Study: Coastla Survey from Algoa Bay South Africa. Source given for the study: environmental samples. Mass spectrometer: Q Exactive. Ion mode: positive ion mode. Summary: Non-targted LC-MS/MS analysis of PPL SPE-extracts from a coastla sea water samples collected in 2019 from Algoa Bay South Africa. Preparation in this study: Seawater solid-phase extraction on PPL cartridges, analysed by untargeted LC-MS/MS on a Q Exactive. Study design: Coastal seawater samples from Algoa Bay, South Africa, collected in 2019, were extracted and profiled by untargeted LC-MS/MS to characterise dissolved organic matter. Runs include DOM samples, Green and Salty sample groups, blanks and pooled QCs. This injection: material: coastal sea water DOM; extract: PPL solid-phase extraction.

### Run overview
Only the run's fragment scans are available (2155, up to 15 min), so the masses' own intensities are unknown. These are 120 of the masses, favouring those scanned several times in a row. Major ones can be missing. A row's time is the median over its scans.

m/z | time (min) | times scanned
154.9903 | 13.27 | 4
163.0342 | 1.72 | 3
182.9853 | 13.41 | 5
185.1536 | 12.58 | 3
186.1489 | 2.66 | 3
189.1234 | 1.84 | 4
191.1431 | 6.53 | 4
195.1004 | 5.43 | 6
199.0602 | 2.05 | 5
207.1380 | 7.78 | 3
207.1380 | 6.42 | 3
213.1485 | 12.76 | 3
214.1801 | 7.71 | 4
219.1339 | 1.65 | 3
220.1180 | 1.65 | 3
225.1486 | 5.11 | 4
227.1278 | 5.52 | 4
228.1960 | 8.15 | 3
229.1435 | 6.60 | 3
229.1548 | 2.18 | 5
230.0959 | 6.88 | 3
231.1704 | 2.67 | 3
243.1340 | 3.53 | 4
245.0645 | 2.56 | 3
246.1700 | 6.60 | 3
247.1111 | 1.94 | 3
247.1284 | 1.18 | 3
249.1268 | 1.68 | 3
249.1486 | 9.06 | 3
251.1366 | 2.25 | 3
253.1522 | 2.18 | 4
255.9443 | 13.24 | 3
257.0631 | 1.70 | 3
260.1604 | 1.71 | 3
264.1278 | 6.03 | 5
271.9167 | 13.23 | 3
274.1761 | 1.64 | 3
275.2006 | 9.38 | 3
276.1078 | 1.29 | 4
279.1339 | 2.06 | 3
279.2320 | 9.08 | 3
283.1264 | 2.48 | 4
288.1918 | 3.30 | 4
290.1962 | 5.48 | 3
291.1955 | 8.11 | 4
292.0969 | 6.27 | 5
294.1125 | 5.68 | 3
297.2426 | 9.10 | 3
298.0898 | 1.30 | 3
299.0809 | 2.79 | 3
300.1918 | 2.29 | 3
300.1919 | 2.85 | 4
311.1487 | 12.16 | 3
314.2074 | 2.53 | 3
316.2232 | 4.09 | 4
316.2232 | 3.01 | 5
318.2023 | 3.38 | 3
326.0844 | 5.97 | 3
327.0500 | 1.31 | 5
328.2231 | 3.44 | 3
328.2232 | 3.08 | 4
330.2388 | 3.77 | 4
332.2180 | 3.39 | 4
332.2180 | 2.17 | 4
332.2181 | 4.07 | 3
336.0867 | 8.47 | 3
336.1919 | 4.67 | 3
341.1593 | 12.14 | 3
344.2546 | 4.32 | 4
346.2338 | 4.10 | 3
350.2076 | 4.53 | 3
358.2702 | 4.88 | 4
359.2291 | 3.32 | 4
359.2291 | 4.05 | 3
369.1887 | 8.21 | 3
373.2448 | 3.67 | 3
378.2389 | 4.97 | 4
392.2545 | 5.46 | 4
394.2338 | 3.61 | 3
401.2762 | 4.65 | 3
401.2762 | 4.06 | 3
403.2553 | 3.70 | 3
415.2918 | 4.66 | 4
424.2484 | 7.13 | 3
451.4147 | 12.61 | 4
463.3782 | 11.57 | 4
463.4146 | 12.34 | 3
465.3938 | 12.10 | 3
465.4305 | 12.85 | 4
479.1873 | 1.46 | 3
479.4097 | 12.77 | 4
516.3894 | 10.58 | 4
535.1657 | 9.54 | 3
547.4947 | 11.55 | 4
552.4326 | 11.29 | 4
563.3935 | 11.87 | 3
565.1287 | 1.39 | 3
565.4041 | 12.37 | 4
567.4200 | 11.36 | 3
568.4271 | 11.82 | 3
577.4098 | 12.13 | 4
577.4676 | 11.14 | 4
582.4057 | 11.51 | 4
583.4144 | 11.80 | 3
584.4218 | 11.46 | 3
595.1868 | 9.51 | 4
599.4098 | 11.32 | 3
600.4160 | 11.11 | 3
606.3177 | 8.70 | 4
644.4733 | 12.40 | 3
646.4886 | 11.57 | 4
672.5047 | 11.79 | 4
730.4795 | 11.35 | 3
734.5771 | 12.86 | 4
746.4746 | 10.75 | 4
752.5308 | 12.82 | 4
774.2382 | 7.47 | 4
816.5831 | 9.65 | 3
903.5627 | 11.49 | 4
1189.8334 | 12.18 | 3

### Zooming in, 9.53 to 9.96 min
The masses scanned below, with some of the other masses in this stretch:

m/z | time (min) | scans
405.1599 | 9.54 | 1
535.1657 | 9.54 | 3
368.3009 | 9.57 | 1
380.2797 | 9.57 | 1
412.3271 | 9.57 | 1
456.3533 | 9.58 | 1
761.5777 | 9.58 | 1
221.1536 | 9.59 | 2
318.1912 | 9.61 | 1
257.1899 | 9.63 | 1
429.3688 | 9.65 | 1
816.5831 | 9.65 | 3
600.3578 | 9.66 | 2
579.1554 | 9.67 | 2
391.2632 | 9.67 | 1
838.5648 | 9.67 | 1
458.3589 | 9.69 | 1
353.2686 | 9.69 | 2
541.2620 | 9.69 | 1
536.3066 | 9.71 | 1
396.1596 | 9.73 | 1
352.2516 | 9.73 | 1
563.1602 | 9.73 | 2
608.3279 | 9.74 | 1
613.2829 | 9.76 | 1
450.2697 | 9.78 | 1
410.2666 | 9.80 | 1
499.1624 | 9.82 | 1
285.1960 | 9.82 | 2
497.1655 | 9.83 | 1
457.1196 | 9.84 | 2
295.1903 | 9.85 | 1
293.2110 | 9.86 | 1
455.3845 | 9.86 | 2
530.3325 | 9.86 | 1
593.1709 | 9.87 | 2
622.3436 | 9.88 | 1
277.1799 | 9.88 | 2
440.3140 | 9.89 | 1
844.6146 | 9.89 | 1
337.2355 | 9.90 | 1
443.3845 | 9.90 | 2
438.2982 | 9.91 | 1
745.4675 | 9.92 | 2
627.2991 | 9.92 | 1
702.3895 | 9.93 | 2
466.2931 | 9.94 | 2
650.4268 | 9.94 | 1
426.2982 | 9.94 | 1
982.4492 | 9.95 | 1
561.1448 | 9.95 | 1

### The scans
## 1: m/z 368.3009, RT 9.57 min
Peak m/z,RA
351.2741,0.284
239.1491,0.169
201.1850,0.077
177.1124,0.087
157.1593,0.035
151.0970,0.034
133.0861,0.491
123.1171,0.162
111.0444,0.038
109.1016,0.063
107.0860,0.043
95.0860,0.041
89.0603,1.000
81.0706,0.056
Tentatively 3,6,9,12,15-Pentaoxatricosan-1-ol, CCCCCCCCOCCOCCOCCOCCOCCO (C18H38O6, [M+NH4]+). Confidence 0.68. Class: Organooxygen compounds.
Peaks:
- 81.0706 C6H9+
- 89.0603 C4H9O2+
- 95.0860 C7H11+
- 107.0860 C8H11+
- 109.1016 C8H13+
- 123.1171 C9H15+
- 133.0861 C6H13O3+
- 177.1124 C8H17O4+
- 201.1850 C12H25O2+
- 239.1491 C10H23O6+
- 351.2741 C18H39O6+
Chance of each structure for C18H38O6 [M+NH4]+:
- 68% 3,6,9,12,15-Pentaoxatricosan-1-ol, CCCCCCCCOCCOCCOCCOCCOCCO
- 32% something else

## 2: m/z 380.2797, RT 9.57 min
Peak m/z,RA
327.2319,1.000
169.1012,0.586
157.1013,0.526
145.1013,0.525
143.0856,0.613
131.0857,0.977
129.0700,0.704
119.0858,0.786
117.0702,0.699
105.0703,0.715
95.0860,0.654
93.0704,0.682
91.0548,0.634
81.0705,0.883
C22H38NO4+; most likely C22H34O4 as [M+NH4]+. No structure assigned. Confidence 0.91.
Peaks:
- 81.0705 C6H9+
- 91.0548 C7H7+
- 93.0704 C7H9+
- 95.0860 C7H11+
- 105.0703 C8H9+
- 117.0702 C9H9+
- 119.0858 C9H11+
- 129.0700 C10H9+
- 131.0857 C10H11+
- 143.0856 C11H11+
- 145.1013 C11H13+
- 157.1013 C12H13+
- 169.1012 C13H13+
- 327.2319 C22H31O2+

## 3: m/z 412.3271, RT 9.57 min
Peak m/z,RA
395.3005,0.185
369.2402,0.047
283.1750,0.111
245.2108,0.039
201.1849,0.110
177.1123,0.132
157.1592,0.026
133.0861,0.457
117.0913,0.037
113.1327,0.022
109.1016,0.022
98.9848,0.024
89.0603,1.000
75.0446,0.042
C20H46NO7+; most likely C20H42O7 as [M+NH4]+. No structure assigned. Confidence 0.99. Class: Organooxygen compounds.
Peaks:
- 75.0446 C3H7O2+
- 89.0603 C4H9O2+
- 133.0861 C6H13O3+
- 177.1123 C8H17O4+
- 201.1849 C12H25O2+
- 283.1750 C12H27O7+
- 395.3005 C20H43O7+
Chance of each structure for C20H42O7 [M+NH4]+:
- 38% CCCCCCCCOCCOCCOCCOCCOCCOCCO
- 4% CCCCC(CC)COCCOCCOCCOCCOCCOCCO
- 58% something else

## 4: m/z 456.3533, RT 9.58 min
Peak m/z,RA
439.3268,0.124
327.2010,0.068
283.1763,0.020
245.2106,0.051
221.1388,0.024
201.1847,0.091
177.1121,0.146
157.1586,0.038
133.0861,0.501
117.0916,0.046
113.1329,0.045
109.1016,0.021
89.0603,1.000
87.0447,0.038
Tentatively CCCCCCCCOCCOCCOCCOCCOCCOCCOCCO (C22H46O8, [M+NH4]+). Confidence 0.50. Class: Organooxygen compounds.
Peaks:
- 89.0603 C4H9O2+
- 113.1329 C8H17+
- 117.0916 C6H13O2+
- 133.0861 C6H13O3+
- 177.1121 C8H17O4+
- 201.1847 C12H25O2+
- 439.3268 C22H47O8+
Chance of each structure for C22H46O8 [M+NH4]+:
- 50% CCCCCCCCOCCOCCOCCOCCOCCOCCOCCO
- 7% CCCCC(CC)COCCOCCOCCOCCOCCOCCOCCO
- 43% something else

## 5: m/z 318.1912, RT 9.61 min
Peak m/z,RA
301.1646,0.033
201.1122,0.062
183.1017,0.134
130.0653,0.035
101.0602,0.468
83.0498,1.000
Ion formula C15H28NO6+; adduct and structure open. Confidence 1.00.
Peaks:
- 83.0498 C5H7O+
- 101.0602 C5H9O2+
- 183.1017 C10H15O3+
- 201.1122 C10H17O4+

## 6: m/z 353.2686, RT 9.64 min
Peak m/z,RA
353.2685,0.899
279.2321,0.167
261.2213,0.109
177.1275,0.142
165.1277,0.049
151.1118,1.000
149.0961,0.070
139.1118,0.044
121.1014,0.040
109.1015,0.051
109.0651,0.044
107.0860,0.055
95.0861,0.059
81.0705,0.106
Ion formula C21H37O4+; adduct and structure open. Confidence 1.00.
Peaks:
- 81.0705 C6H9+
- 95.0861 C7H11+
- 107.0860 C8H11+
- 109.0651 C7H9O+
- 109.1015 C8H13+
- 121.1014 C9H13+
- 139.1118 C9H15O+
- 149.0961 C10H13O+
- 151.1118 C10H15O+
- 165.1277 C11H17O+
- 177.1275 C12H17O+
- 261.2213 C18H29O+
- 279.2321 C18H31O2+
- 353.2685 C21H37O4+ precursor

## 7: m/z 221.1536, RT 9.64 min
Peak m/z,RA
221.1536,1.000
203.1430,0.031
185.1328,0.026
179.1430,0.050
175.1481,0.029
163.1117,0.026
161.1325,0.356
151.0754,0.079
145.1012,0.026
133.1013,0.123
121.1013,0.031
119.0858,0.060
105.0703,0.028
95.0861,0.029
Ion formula C14H21O2+; adduct and structure open. Confidence 1.00.
Peaks:
- 95.0861 C7H11+
- 105.0703 C8H9+
- 119.0858 C9H11+
- 121.1013 C9H13+
- 133.1013 C10H13+
- 145.1012 C11H13+
- 151.0754 C9H11O2+
- 161.1325 C12H17+
- 163.1117 C11H15O+
- 175.1481 C13H19+
- 179.1430 C12H19O+
- 185.1328 C14H17+
- 203.1430 C14H19O+
- 221.1536 C14H21O2+ precursor

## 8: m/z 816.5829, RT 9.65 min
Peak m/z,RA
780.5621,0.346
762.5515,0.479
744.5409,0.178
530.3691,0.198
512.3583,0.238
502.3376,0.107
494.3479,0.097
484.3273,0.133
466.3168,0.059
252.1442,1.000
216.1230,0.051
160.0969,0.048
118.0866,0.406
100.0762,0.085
Losses from the precursor: 2 H2O to 780.5621, 3 H2O to 762.5515. By mass alone: 118.0866 C5H12NO2+, 100.0762 C5H10NO+. No confident formula. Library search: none.

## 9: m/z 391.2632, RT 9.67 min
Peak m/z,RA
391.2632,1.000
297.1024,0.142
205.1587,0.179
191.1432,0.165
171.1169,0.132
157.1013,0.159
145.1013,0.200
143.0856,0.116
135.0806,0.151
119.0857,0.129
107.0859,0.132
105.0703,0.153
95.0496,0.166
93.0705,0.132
Tentative composition C27H35O2+. Confidence 0.63.
Peaks:
- 93.0705 C7H9+
- 95.0496 C6H7O+
- 105.0703 C8H9+
- 107.0859 C8H11+
- 119.0857 C9H11+
- 135.0806 C9H11O+
- 143.0856 C11H11+
- 145.1013 C11H13+
- 157.1013 C12H13+
- 171.1169 C13H15+
- 191.1432 C13H19O+
- 205.1587 C14H21O+
- 391.2632 C27H35O2+ precursor

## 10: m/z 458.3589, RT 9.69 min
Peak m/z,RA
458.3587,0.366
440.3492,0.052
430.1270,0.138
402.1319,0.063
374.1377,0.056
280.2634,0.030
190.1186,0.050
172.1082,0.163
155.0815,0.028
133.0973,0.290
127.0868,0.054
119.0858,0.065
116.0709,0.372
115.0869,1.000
C24H48N3O5+; most likely C24H47N3O5 as [M+H]+. No structure assigned. Confidence 0.98. Class: Carboxylic acids and derivatives.
Peaks:
- 115.0869 C5H11N2O+
- 116.0709 C5H10NO2+
- 119.0858 C9H11+
- 127.0868 C6H11N2O+
- 133.0973 C5H13N2O2+
- 172.1082 C7H14N3O2+
- 190.1186 C7H16N3O3+
- 440.3492 C24H46N3O4+
- 458.3587 C24H48N3O5+ precursor
Chance of each structure for C24H47N3O5 [M+H]+:
- 22% CCCCCCCCCCCCCCC(O)CC(=O)NCC(=O)NC(CCCN)C(=O)O (in silico)
- 78% something else

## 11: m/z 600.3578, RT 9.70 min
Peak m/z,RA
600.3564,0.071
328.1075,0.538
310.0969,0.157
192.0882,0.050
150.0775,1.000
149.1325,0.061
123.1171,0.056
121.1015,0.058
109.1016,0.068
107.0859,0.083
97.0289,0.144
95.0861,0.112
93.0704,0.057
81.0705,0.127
By mass alone: 150.0775 C6H8N5+, 149.1325 C11H17+, 123.1171 C9H15+, 121.1015 C9H13+, 109.1016 C8H13+, 107.0859 C8H11+, 97.0289 C5H5O2+, 95.0861 C7H11+, 93.0704 C7H9+, 81.0705 C6H9+. Formula candidates: C32H50N5O4S+, score 0.14. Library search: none.

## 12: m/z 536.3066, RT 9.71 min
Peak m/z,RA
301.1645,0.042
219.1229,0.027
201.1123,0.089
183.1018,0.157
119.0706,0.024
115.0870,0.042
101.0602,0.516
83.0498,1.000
C25H46NO11+; most likely C25H42O11 as [M+NH4]+. No structure assigned. Confidence 0.94.
Peaks:
- 83.0498 C5H7O+
- 101.0602 C5H9O2+
- 183.1018 C10H15O3+
- 201.1123 C10H17O4+
- 301.1645 C15H25O6+

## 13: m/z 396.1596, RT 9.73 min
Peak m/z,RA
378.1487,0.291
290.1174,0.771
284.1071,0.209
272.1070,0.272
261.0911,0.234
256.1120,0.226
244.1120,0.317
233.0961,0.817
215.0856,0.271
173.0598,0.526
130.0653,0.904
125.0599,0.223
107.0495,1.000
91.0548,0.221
Tentative composition C26H22NO3+. Confidence 0.76.
Peaks:
- 91.0548 C7H7+
- 107.0495 C7H7O+
- 125.0599 C7H9O2+
- 130.0653 C9H8N+
- 173.0598 C11H9O2+
- 215.0856 C17H11+
- 233.0961 C17H13O+
- 244.1120 C18H14N+
- 256.1120 C19H14N+
- 261.0911 C18H13O2+
- 272.1070 C19H14NO+
- 284.1071 C20H14NO+
- 290.1174 C19H16NO2+
- 378.1487 C26H20NO2+

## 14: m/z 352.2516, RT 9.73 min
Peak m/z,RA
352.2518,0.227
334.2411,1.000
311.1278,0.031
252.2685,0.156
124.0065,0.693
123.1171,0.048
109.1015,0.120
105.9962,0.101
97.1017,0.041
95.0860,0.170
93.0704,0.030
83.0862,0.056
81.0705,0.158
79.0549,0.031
C17H38NO4S+; most likely C17H37NO4S as [M+H]+. No structure assigned. Confidence 0.98. Class: Organic sulfonic acids and derivatives.
Peaks:
- 81.0705 C6H9+
- 83.0862 C6H11+
- 95.0860 C7H11+
- 97.1017 C7H13+
- 105.9962 C2H4NO2S+
- 109.1015 C8H13+
- 123.1171 C9H15+
- 124.0065 C2H6NO3S+
- 252.2685 C17H34N+
- 334.2411 C17H36NO3S+
- 352.2518 C17H38NO4S+ precursor

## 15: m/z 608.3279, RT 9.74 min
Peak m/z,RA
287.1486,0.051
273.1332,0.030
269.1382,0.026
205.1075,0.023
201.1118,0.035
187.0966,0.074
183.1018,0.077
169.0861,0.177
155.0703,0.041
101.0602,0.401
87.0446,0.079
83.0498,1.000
C28H50NO13+; most likely C28H46O13 as [M+NH4]+. No structure assigned. Confidence 0.99. Class: Carboxylic acids and derivatives.
Peaks:
- 83.0498 C5H7O+
- 87.0446 C4H7O2+
- 101.0602 C5H9O2+
- 155.0703 C8H11O3+
- 169.0861 C9H13O3+
- 183.1018 C10H15O3+
- 187.0966 C9H15O4+
- 287.1486 C14H23O6+

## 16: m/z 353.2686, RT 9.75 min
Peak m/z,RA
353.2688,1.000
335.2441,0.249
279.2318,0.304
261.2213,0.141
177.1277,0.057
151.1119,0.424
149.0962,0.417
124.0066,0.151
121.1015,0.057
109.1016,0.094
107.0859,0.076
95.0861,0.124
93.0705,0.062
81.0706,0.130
Ion formula C21H37O4+; adduct and structure open. Confidence 1.00.
Peaks:
- 81.0706 C6H9+
- 93.0705 C7H9+
- 95.0861 C7H11+
- 107.0859 C8H11+
- 109.1016 C8H13+
- 121.1015 C9H13+
- 149.0962 C10H13O+
- 151.1119 C10H15O+
- 177.1277 C12H17O+
- 261.2213 C18H29O+
- 279.2318 C18H31O2+
- 353.2688 C21H37O4+ precursor

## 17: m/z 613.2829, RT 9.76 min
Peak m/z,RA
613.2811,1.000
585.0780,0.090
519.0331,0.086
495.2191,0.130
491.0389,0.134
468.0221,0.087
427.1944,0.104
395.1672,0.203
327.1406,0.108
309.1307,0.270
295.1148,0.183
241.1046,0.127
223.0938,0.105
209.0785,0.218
Elutes with scan 15, and the two masses fit one molecule, C28H46O13, as [M+NH4]+ there and [M+Na]+ here. That would make the ion C28H46NaO13+.

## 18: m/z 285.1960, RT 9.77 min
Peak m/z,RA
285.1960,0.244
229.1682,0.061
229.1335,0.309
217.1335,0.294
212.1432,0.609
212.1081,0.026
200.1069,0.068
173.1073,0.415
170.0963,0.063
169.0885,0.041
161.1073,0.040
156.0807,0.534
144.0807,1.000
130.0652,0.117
C18H25N2O+; most likely C18H24N2O as [M+H]+. No structure assigned. Confidence 0.99.
Peaks:
- 130.0652 C9H8N+
- 144.0807 C10H10N+
- 156.0807 C11H10N+
- 170.0963 C12H12N+
- 173.1073 C11H13N2+
- 200.1069 C13H14NO+
- 212.1432 C15H18N+
- 217.1335 C13H17N2O+
- 229.1335 C14H17N2O+
- 285.1960 C18H25N2O+ precursor

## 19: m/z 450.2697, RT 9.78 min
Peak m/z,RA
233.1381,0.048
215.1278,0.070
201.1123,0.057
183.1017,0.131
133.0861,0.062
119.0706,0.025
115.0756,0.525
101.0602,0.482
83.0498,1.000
C21H40NO9+; most likely C21H36O9 as [M+NH4]+. No structure assigned. Confidence 0.99. Class: Carboxylic acids and derivatives.
Peaks:
- 83.0498 C5H7O+
- 101.0602 C5H9O2+
- 115.0756 C6H11O2+
- 133.0861 C6H13O3+
- 183.1017 C10H15O3+
- 201.1123 C10H17O4+
- 215.1278 C11H19O4+
- 233.1381 C11H21O5+

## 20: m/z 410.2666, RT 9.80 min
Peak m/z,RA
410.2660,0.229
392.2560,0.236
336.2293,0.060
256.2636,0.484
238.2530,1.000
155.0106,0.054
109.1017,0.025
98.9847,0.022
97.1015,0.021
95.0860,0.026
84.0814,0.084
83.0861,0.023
[M+H]+ of LPE O-14:1, C19H40NO6P. Confidence 0.94.
Peaks:
- 84.0814 C5H10N+
- 155.0106 C3H8O5P+
- 238.2530 C16H32N+
- 256.2636 C16H34NO+
- 392.2560 C19H39NO5P+
- 410.2660 C19H41NO6P+ precursor

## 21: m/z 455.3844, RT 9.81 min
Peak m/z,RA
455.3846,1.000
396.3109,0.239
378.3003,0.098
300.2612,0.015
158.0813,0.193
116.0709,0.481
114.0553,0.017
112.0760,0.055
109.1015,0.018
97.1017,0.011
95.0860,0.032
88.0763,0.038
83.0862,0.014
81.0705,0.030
Ion formula C26H51N2O4+; adduct and structure open. Confidence 1.00. Class: Carboxylic acids and derivatives.
Peaks:
- 81.0705 C6H9+
- 88.0763 C4H10NO+
- 95.0860 C7H11+
- 112.0760 C6H10NO+
- 116.0709 C5H10NO2+
- 158.0813 C7H12NO3+
- 378.3003 C23H40NO3+
- 396.3109 C23H42NO4+
- 455.3846 C26H51N2O4+ precursor

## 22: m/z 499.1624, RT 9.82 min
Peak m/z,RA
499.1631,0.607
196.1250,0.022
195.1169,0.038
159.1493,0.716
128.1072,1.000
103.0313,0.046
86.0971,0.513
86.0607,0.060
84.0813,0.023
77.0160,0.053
By mass alone: 159.1493 C8H19N2O+, 128.1072 C7H14NO+, 86.0971 C5H12N+, 86.0607 C4H8NO+. Often a marker: 86.0971 (leucine or isoleucine immonium); isomers are possible. No confident formula. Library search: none.

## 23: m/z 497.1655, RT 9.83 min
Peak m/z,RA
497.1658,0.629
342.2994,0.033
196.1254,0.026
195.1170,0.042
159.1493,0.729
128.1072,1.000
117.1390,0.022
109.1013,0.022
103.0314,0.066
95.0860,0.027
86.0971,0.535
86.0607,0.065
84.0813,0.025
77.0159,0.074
By mass alone: 159.1493 C8H19N2O+, 128.1072 C7H14NO+, 86.0971 C5H12N+, 86.0607 C4H8NO+. Often a marker: 86.0971 (leucine or isoleucine immonium); isomers are possible. No confident formula. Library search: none.

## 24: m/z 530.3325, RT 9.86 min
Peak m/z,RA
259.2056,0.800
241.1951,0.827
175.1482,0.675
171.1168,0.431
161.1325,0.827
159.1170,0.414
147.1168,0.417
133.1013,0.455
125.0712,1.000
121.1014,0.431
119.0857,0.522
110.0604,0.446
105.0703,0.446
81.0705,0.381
Ion formula C27H48NO9+; adduct and structure open. Confidence 0.97.
Peaks:
- 81.0705 C6H9+
- 105.0703 C8H9+
- 119.0857 C9H11+
- 121.1014 C9H13+
- 133.1013 C10H13+
- 147.1168 C11H15+
- 159.1170 C12H15+
- 161.1325 C12H17+
- 171.1168 C13H15+
- 175.1482 C13H19+
- 241.1951 C18H25+
- 259.2056 C18H27O+

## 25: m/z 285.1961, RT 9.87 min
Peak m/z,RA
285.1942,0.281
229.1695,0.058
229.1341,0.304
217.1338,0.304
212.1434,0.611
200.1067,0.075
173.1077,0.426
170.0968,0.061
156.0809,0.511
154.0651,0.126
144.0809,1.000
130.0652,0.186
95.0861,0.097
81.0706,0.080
C18H25N2O+; most likely C18H24N2O as [M+H]+. No structure assigned. Confidence 0.97.
Peaks:
- 81.0706 C6H9+
- 95.0861 C7H11+
- 130.0652 C9H8N+
- 144.0809 C10H10N+
- 154.0651 C11H8N+
- 156.0809 C11H10N+
- 170.0968 C12H12N+
- 173.1077 C11H13N2+
- 200.1067 C13H14NO+
- 212.1434 C15H18N+
- 217.1338 C13H17N2O+
- 229.1341 C14H17N2O+
- 285.1942 C18H25N2O+ precursor

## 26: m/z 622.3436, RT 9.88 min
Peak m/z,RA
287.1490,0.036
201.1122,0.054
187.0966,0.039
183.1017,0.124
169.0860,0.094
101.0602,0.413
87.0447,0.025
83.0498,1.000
C29H52NO13+; most likely C29H48O13 as [M+NH4]+. No structure assigned. Confidence 0.98.
Peaks:
- 83.0498 C5H7O+
- 101.0602 C5H9O2+
- 169.0860 C9H13O3+
- 183.1017 C10H15O3+
- 201.1122 C10H17O4+

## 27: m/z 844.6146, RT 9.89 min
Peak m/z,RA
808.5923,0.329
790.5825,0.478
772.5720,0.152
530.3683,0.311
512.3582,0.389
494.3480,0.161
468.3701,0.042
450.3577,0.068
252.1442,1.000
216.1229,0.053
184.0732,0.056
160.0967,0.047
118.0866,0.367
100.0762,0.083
Tentative composition C46H86NO12+. The call may need more than this one scan. Confidence 0.51.
Peaks:
- 100.0762 C5H10NO+
- 118.0866 C5H12NO2+
- 160.0967 C7H14NO3+
- 216.1229 C10H18NO4+
- 252.1442 C10H22NO6+
- 450.3577 C27H48NO4+
- 468.3701 C27H50NO5+
- 494.3480 C28H48NO6+
- 512.3582 C28H50NO7+
- 530.3683 C28H52NO8+

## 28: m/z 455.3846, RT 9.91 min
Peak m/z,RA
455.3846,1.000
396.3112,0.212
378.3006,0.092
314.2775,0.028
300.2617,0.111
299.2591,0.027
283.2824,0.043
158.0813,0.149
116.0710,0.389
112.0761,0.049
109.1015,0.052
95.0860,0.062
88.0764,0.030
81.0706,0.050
Ion formula C26H51N2O4+; adduct and structure open. Confidence 1.00. Class: Carboxylic acids and derivatives.
Peaks:
- 81.0706 C6H9+
- 88.0764 C4H10NO+
- 95.0860 C7H11+
- 109.1015 C8H13+
- 112.0761 C6H10NO+
- 116.0710 C5H10NO2+
- 158.0813 C7H12NO3+
- 299.2591 C18H35O3+
- 378.3006 C23H40NO3+
- 396.3112 C23H42NO4+
- 455.3846 C26H51N2O4+ precursor

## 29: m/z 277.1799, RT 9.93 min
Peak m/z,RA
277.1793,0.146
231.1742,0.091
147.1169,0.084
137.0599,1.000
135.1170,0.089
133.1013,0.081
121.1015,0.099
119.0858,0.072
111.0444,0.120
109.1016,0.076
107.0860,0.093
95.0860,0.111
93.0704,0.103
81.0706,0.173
Ion formula C17H25O3+; adduct and structure open. Confidence 1.00.
Peaks:
- 81.0706 C6H9+
- 93.0704 C7H9+
- 95.0860 C7H11+
- 107.0860 C8H11+
- 109.1016 C8H13+
- 111.0444 C6H7O2+
- 119.0858 C9H11+
- 121.1015 C9H13+
- 133.1013 C10H13+
- 135.1170 C10H15+
- 137.0599 C8H9O2+
- 147.1169 C11H15+
- 231.1742 C16H23O+
- 277.1793 C17H25O3+ precursor

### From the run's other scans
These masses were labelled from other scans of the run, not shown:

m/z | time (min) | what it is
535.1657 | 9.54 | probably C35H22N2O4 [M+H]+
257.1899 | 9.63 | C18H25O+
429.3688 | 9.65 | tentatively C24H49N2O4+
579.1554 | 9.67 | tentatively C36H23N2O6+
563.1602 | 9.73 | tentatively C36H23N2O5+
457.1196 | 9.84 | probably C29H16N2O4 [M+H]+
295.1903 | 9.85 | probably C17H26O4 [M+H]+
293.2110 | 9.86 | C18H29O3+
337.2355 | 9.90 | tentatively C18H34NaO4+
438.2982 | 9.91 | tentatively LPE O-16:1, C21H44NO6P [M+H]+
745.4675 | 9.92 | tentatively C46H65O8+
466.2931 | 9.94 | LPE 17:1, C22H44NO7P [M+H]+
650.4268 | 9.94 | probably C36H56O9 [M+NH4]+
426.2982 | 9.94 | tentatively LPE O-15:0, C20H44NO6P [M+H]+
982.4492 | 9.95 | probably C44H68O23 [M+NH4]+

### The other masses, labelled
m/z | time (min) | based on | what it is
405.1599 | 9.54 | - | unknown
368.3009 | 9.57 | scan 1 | tentatively 3,6,9,12,15-Pentaoxatricosan-1-ol, C18H38O6 [M+NH4]+, usually a lab contaminant
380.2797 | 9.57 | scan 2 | probably C22H34O4 [M+NH4]+
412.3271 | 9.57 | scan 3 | probably C20H42O7 [M+NH4]+
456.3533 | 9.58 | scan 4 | tentatively CCCCCCCCOCCOCCOCCOCCOCCOCCOCCO, C22H46O8 [M+NH4]+, usually a lab contaminant
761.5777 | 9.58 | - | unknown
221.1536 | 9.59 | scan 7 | C14H21O2+
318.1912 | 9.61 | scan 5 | C15H28NO6+
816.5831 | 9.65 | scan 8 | unknown
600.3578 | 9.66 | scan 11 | unknown
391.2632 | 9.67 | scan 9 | tentatively C27H35O2+
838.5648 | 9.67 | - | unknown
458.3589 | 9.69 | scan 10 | probably C24H47N3O5 [M+H]+
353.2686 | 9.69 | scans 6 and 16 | C21H37O4+
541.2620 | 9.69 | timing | probably [M+Na]+ of the molecule that gives 536.3066 (C25H42O11)
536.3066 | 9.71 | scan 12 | probably C25H42O11 [M+NH4]+
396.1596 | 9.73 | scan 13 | tentatively C26H22NO3+
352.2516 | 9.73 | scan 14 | probably C17H37NO4S [M+H]+
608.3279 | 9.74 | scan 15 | probably C28H46O13 [M+NH4]+
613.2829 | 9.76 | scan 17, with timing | probably [M+Na]+ of the molecule that gives 608.3279 (C28H46O13)
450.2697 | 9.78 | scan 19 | probably C21H36O9 [M+NH4]+
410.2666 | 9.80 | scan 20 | LPE O-14:1, C19H40NO6P [M+H]+
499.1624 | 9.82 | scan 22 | unknown
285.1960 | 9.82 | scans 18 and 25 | probably C18H24N2O [M+H]+
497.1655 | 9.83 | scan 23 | unknown
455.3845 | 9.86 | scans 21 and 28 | C26H51N2O4+
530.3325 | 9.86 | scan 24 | C27H48NO9+
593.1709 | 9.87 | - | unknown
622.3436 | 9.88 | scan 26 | probably C29H48O13 [M+NH4]+
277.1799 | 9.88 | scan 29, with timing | probably [M+H-H2O]+ of the molecule that gives 295.1903 (C17H26O4)
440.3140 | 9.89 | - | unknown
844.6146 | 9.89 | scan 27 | tentatively C46H86NO12+
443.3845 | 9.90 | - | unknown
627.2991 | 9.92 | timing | probably [M+Na]+ of the molecule that gives 622.3436 (C29H48O13)
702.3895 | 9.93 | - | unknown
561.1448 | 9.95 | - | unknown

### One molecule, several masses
- At 9.71 min, 2 masses probably come from one molecule, C25H42O11: 536.3066 [M+NH4]+ and 541.2620 [M+Na]+.
- At 9.74 min, 2 masses probably come from one molecule, C28H46O13: 608.3279 [M+NH4]+ and 613.2829 [M+Na]+.
- At 9.85 min, 2 masses probably come from one molecule, C17H26O4: 295.1903 [M+H]+ and 277.1799 [M+H-H2O]+.
- At 9.88 min, 2 masses probably come from one molecule, C29H48O13: 622.3436 [M+NH4]+ and 627.2991 [M+Na]+.